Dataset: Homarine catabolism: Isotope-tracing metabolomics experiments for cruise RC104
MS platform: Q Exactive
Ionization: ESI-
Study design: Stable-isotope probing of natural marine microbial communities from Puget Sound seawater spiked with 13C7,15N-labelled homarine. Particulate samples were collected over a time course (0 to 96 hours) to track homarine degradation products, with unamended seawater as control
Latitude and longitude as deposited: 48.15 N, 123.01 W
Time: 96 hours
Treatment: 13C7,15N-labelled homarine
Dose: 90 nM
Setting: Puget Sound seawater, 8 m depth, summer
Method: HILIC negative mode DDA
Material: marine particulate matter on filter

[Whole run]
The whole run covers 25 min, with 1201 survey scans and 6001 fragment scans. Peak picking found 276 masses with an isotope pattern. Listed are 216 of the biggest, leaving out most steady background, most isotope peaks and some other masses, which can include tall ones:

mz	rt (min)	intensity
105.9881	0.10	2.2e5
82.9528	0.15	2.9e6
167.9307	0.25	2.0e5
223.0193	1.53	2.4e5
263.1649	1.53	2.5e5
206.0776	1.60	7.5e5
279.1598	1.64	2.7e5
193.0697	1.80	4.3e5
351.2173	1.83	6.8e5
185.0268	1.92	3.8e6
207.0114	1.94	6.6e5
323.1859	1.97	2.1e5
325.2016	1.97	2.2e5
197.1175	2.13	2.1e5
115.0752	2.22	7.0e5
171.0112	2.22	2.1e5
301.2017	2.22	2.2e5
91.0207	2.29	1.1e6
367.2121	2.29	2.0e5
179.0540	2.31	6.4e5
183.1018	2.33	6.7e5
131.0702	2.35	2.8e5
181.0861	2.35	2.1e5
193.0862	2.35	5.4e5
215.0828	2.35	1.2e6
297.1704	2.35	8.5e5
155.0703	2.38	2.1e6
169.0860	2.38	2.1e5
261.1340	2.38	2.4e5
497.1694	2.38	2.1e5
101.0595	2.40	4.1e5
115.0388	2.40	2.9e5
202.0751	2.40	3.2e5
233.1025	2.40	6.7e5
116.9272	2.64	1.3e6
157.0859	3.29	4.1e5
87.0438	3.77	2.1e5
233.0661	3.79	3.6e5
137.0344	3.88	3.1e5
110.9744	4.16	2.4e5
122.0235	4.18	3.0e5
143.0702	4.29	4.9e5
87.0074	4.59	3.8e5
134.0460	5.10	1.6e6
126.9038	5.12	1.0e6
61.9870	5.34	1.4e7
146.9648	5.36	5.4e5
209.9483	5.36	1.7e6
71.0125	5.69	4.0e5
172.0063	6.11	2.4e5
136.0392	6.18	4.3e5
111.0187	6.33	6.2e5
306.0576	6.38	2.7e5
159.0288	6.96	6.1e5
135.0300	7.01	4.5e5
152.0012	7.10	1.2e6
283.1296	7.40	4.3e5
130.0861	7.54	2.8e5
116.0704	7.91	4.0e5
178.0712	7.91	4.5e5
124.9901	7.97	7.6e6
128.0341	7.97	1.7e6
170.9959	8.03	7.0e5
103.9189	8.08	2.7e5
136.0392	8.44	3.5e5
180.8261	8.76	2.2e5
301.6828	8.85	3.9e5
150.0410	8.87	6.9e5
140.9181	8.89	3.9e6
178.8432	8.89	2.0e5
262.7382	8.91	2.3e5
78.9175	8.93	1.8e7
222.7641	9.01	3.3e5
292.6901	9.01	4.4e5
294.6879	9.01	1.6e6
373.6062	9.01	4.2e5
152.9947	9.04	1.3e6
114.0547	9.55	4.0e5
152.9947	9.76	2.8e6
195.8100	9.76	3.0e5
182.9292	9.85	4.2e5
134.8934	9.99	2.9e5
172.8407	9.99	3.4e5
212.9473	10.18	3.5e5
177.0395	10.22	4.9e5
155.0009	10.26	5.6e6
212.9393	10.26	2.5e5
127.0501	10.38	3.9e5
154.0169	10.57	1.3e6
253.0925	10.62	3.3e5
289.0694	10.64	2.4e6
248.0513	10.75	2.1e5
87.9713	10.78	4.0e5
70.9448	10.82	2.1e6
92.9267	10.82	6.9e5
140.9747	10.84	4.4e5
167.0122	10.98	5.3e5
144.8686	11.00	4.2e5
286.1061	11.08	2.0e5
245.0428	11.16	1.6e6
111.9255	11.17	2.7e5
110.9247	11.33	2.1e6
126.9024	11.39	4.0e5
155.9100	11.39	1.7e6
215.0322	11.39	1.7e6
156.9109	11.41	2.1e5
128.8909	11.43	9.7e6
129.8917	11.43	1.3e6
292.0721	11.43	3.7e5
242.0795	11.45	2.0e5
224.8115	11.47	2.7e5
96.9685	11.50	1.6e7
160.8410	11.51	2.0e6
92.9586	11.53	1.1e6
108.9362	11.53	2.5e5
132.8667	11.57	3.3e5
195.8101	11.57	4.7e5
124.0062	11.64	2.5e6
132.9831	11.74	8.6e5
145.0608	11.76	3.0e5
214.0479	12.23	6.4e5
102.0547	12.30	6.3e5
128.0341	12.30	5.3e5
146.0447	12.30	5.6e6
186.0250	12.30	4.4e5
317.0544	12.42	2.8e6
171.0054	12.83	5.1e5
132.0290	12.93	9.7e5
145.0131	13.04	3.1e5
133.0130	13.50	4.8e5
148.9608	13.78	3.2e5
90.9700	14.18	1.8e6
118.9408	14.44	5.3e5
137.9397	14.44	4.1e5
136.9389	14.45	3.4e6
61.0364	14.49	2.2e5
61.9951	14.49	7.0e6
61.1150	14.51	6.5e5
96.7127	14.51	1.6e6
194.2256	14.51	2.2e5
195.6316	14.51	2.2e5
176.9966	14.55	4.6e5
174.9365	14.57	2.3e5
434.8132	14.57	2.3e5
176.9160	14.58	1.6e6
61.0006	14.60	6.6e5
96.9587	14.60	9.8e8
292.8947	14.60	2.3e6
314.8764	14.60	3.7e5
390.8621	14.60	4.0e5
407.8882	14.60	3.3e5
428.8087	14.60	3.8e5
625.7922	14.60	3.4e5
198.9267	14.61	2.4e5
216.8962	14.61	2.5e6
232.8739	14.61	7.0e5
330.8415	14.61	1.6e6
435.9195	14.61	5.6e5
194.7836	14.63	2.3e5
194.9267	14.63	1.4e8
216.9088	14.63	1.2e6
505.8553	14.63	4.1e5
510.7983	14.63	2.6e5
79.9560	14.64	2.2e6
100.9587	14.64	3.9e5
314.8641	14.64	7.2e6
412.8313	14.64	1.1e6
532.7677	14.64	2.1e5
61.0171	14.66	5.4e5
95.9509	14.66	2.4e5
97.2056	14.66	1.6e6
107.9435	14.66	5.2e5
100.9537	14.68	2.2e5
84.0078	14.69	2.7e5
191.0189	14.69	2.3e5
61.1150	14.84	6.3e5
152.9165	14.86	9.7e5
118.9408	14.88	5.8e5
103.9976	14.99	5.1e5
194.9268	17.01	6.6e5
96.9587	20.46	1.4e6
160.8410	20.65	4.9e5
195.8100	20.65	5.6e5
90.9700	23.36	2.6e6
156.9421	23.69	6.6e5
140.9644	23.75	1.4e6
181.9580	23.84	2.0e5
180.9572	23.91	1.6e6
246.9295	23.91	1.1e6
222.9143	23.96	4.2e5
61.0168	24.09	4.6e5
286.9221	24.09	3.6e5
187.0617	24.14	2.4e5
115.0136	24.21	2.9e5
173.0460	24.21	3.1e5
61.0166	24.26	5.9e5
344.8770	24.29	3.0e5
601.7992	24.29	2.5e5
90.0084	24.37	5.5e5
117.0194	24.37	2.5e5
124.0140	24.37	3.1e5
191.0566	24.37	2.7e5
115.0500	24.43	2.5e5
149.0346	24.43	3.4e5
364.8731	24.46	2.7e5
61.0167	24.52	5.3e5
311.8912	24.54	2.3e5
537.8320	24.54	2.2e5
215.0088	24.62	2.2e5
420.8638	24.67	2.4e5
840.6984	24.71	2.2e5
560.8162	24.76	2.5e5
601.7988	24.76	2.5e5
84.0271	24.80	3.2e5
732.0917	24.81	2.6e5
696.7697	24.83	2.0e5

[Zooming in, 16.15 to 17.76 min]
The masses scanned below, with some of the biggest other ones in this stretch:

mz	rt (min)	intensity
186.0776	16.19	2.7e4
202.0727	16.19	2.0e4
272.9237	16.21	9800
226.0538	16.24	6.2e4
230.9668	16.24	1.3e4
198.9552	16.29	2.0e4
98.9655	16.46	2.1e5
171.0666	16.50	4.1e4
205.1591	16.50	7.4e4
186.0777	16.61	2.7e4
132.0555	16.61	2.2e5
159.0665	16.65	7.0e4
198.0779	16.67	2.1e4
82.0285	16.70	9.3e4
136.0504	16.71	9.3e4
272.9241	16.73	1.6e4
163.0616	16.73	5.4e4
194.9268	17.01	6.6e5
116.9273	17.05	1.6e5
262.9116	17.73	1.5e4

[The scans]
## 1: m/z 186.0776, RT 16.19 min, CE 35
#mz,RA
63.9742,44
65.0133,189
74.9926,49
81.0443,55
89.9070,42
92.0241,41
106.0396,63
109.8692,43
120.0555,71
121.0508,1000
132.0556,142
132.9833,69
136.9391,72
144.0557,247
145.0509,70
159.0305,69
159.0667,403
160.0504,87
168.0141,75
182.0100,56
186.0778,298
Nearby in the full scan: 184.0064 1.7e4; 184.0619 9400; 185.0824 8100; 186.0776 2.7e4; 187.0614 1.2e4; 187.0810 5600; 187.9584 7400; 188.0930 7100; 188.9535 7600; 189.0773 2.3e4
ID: The ion is C9H8N5-. This scan alone may not settle the call.

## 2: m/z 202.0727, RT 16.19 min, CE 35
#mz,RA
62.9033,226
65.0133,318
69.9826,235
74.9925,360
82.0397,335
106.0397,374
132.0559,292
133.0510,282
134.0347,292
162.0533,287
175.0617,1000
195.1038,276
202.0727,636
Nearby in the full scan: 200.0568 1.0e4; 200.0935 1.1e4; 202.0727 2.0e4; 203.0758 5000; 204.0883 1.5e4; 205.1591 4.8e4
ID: The ion is C9H8N5O-. This scan alone may not settle the call.

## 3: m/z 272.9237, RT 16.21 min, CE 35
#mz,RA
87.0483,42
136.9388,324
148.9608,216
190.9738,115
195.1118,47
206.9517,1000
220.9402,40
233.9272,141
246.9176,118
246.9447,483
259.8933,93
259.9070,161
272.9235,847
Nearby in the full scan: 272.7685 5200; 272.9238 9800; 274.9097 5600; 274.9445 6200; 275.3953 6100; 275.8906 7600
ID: Likely inorganic or metal-containing ion. Estimated probability 0.80.

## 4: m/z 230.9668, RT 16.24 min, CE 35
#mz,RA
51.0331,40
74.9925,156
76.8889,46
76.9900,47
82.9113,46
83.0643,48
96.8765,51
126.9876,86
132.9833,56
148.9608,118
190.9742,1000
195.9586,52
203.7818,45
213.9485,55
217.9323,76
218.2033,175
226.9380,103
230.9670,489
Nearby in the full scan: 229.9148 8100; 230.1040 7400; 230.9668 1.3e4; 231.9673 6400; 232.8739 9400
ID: Likely inorganic or metal-containing ion. Estimated probability 0.80.

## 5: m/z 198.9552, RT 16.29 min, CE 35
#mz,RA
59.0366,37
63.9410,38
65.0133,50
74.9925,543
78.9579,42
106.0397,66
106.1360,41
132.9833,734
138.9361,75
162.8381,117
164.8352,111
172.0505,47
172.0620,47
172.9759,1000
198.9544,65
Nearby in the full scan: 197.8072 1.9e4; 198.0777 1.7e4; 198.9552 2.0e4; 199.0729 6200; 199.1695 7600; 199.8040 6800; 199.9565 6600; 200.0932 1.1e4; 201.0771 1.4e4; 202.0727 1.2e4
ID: Likely inorganic or metal-containing ion. Estimated probability 0.80.

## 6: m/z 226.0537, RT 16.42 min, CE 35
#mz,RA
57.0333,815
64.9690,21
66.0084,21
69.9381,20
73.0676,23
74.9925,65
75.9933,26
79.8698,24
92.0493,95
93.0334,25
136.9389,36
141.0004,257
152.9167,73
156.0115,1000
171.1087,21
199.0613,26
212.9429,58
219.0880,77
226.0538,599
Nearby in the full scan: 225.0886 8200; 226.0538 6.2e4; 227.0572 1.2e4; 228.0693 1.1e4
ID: Ion formula probably C10H12NO3S-. This spectrum alone may not be enough to confirm it.

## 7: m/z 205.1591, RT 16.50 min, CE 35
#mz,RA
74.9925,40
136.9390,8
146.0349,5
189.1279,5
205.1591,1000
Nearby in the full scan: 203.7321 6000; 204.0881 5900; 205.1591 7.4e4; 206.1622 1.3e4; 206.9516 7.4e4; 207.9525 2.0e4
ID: Ion formula probably C14H21O-.

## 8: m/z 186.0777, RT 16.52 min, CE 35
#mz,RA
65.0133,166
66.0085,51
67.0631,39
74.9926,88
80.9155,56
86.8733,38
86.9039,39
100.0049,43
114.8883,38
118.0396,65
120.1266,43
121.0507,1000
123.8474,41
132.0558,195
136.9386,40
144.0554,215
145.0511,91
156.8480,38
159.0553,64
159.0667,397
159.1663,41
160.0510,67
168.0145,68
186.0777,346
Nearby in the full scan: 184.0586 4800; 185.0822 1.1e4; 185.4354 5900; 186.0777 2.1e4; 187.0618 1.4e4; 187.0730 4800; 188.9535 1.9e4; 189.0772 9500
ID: The ion is C9H8N5-. This scan alone may not settle the call.

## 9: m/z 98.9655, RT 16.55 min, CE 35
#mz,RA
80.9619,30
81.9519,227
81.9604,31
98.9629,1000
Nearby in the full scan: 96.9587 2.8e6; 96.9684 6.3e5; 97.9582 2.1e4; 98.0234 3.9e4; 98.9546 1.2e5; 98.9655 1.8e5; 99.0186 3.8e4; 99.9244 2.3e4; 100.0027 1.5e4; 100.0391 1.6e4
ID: Likely inorganic or metal-containing ion. Estimated probability 0.80. The spectrum may be mixed.

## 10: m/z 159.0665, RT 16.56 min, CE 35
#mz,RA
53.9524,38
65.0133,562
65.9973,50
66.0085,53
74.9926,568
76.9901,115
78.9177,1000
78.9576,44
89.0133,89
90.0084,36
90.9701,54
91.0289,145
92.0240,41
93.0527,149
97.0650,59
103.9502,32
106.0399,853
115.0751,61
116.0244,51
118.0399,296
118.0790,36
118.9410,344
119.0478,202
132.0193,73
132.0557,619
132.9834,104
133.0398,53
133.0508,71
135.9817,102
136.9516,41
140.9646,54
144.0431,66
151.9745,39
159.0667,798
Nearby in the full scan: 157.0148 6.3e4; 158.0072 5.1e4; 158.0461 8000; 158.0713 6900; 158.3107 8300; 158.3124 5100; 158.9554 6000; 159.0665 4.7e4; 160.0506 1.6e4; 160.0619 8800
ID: Ion formula probably C8H7N4-. This spectrum alone may not be enough to confirm it.

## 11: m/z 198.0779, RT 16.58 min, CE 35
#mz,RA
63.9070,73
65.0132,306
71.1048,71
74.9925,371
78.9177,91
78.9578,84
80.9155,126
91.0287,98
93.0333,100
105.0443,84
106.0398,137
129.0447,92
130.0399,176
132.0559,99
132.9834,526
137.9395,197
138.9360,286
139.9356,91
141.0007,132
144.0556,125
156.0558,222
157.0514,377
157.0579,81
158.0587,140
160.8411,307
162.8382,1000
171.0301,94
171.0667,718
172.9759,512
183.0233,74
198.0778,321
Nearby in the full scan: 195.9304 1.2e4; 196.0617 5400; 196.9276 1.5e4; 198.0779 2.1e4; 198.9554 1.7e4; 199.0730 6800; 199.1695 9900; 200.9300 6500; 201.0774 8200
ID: Ion formula probably C10H8N5-. This spectrum alone may not be enough to confirm it. Much of the strong signal is not assigned to this ion.

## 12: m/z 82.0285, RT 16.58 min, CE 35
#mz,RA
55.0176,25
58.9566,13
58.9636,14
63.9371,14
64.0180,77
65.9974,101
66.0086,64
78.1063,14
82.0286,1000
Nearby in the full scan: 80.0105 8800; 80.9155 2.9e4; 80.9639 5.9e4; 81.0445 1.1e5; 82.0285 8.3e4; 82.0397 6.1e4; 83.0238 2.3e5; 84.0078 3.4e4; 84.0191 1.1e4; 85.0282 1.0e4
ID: Precursor loses H2O to 64.0180, HCN to 55.0176.

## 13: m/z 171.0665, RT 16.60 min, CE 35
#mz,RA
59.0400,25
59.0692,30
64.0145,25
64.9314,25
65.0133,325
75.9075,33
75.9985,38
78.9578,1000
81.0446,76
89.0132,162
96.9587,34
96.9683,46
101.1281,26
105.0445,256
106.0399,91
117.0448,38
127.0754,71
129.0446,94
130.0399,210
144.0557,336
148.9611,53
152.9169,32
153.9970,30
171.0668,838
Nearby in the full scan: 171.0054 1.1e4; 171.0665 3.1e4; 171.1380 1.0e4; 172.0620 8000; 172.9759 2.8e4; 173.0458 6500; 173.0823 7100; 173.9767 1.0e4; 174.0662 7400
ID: Ion formula probably C9H7N4-. This spectrum alone may not be enough to confirm it.

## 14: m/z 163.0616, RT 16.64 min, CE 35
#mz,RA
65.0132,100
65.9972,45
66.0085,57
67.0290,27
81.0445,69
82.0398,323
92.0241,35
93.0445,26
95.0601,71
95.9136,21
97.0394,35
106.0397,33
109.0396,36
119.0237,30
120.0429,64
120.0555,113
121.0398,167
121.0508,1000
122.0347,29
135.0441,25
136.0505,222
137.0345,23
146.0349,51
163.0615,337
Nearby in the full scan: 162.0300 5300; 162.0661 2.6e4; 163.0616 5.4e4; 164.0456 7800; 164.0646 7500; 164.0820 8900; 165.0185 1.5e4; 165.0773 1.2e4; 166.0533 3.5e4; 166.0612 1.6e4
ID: Ion formula probably C7H7N4O-. Another ion of the same compound would help confirm this.

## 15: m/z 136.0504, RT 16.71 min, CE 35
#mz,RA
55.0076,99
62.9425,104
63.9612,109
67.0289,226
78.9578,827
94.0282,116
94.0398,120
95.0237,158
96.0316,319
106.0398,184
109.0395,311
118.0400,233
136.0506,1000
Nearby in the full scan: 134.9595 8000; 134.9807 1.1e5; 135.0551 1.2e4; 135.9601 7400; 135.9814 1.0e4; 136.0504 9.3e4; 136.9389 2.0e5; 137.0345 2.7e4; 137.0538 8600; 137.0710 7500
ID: Ion formula probably C6H6N3O-. This scan alone may not settle the call.

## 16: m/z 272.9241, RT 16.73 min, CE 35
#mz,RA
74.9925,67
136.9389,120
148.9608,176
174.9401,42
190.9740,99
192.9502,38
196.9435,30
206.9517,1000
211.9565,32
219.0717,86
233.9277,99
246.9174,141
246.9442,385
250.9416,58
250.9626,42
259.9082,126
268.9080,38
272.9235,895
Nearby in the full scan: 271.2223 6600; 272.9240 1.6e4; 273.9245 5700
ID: Likely inorganic or metal-containing ion. Estimated probability 0.80.

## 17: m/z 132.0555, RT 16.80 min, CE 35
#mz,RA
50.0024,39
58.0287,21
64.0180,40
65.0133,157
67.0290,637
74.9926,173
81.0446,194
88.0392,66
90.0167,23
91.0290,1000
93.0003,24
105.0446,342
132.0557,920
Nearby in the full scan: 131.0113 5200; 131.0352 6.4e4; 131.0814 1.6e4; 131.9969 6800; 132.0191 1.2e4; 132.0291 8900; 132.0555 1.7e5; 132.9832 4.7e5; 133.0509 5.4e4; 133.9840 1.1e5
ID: Ion formula probably C7H6N3-. This spectrum alone may not be enough to confirm it.

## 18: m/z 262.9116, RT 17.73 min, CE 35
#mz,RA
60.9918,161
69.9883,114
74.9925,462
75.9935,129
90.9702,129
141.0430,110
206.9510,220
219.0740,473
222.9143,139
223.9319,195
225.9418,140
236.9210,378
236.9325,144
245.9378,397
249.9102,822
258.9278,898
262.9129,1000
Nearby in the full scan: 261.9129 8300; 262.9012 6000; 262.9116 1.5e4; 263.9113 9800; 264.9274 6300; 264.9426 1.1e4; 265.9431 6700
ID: Likely inorganic or metal-containing ion. Estimated probability 0.65.

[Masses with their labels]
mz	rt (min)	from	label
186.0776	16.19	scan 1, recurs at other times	probably C9H8N5- (perhaps background, or a peak's tail)
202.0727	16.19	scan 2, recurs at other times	probably C9H8N5O- (perhaps background, or a peak's tail)
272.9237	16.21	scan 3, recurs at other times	probably an inorganic or metal-containing ion (perhaps background, or a peak's tail)
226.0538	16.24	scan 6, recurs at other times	tentatively C10H12NO3S- (perhaps background, or a peak's tail)
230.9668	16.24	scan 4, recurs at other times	probably an inorganic or metal-containing ion (perhaps background, or a peak's tail)
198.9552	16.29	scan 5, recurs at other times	probably an inorganic or metal-containing ion (perhaps background, or a peak's tail)
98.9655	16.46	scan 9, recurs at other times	probably an inorganic or metal-containing ion (perhaps background, or a peak's tail)
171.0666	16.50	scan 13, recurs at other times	tentatively C9H7N4- (perhaps background, or a peak's tail)
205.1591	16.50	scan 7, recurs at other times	tentatively C14H21O- (perhaps background, or a peak's tail)
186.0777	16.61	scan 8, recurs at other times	probably C9H8N5- (perhaps background, or a peak's tail)
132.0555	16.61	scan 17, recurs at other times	tentatively C7H6N3- (perhaps background, or a peak's tail)
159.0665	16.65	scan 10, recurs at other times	tentatively C8H7N4- (perhaps background, or a peak's tail)
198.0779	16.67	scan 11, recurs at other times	tentatively C10H8N5- (the spectrum may be mixed) (perhaps background, or a peak's tail)
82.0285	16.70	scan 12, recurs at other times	unlabelled (perhaps background, or a peak's tail)
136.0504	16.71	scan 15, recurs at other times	tentatively C6H6N3O- (perhaps background, or a peak's tail)
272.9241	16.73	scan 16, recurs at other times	probably an inorganic or metal-containing ion (perhaps background, or a peak's tail)
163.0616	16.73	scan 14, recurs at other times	tentatively C7H7N4O- (perhaps background, or a peak's tail)
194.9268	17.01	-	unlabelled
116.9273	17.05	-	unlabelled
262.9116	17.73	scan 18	probably an inorganic or metal-containing ion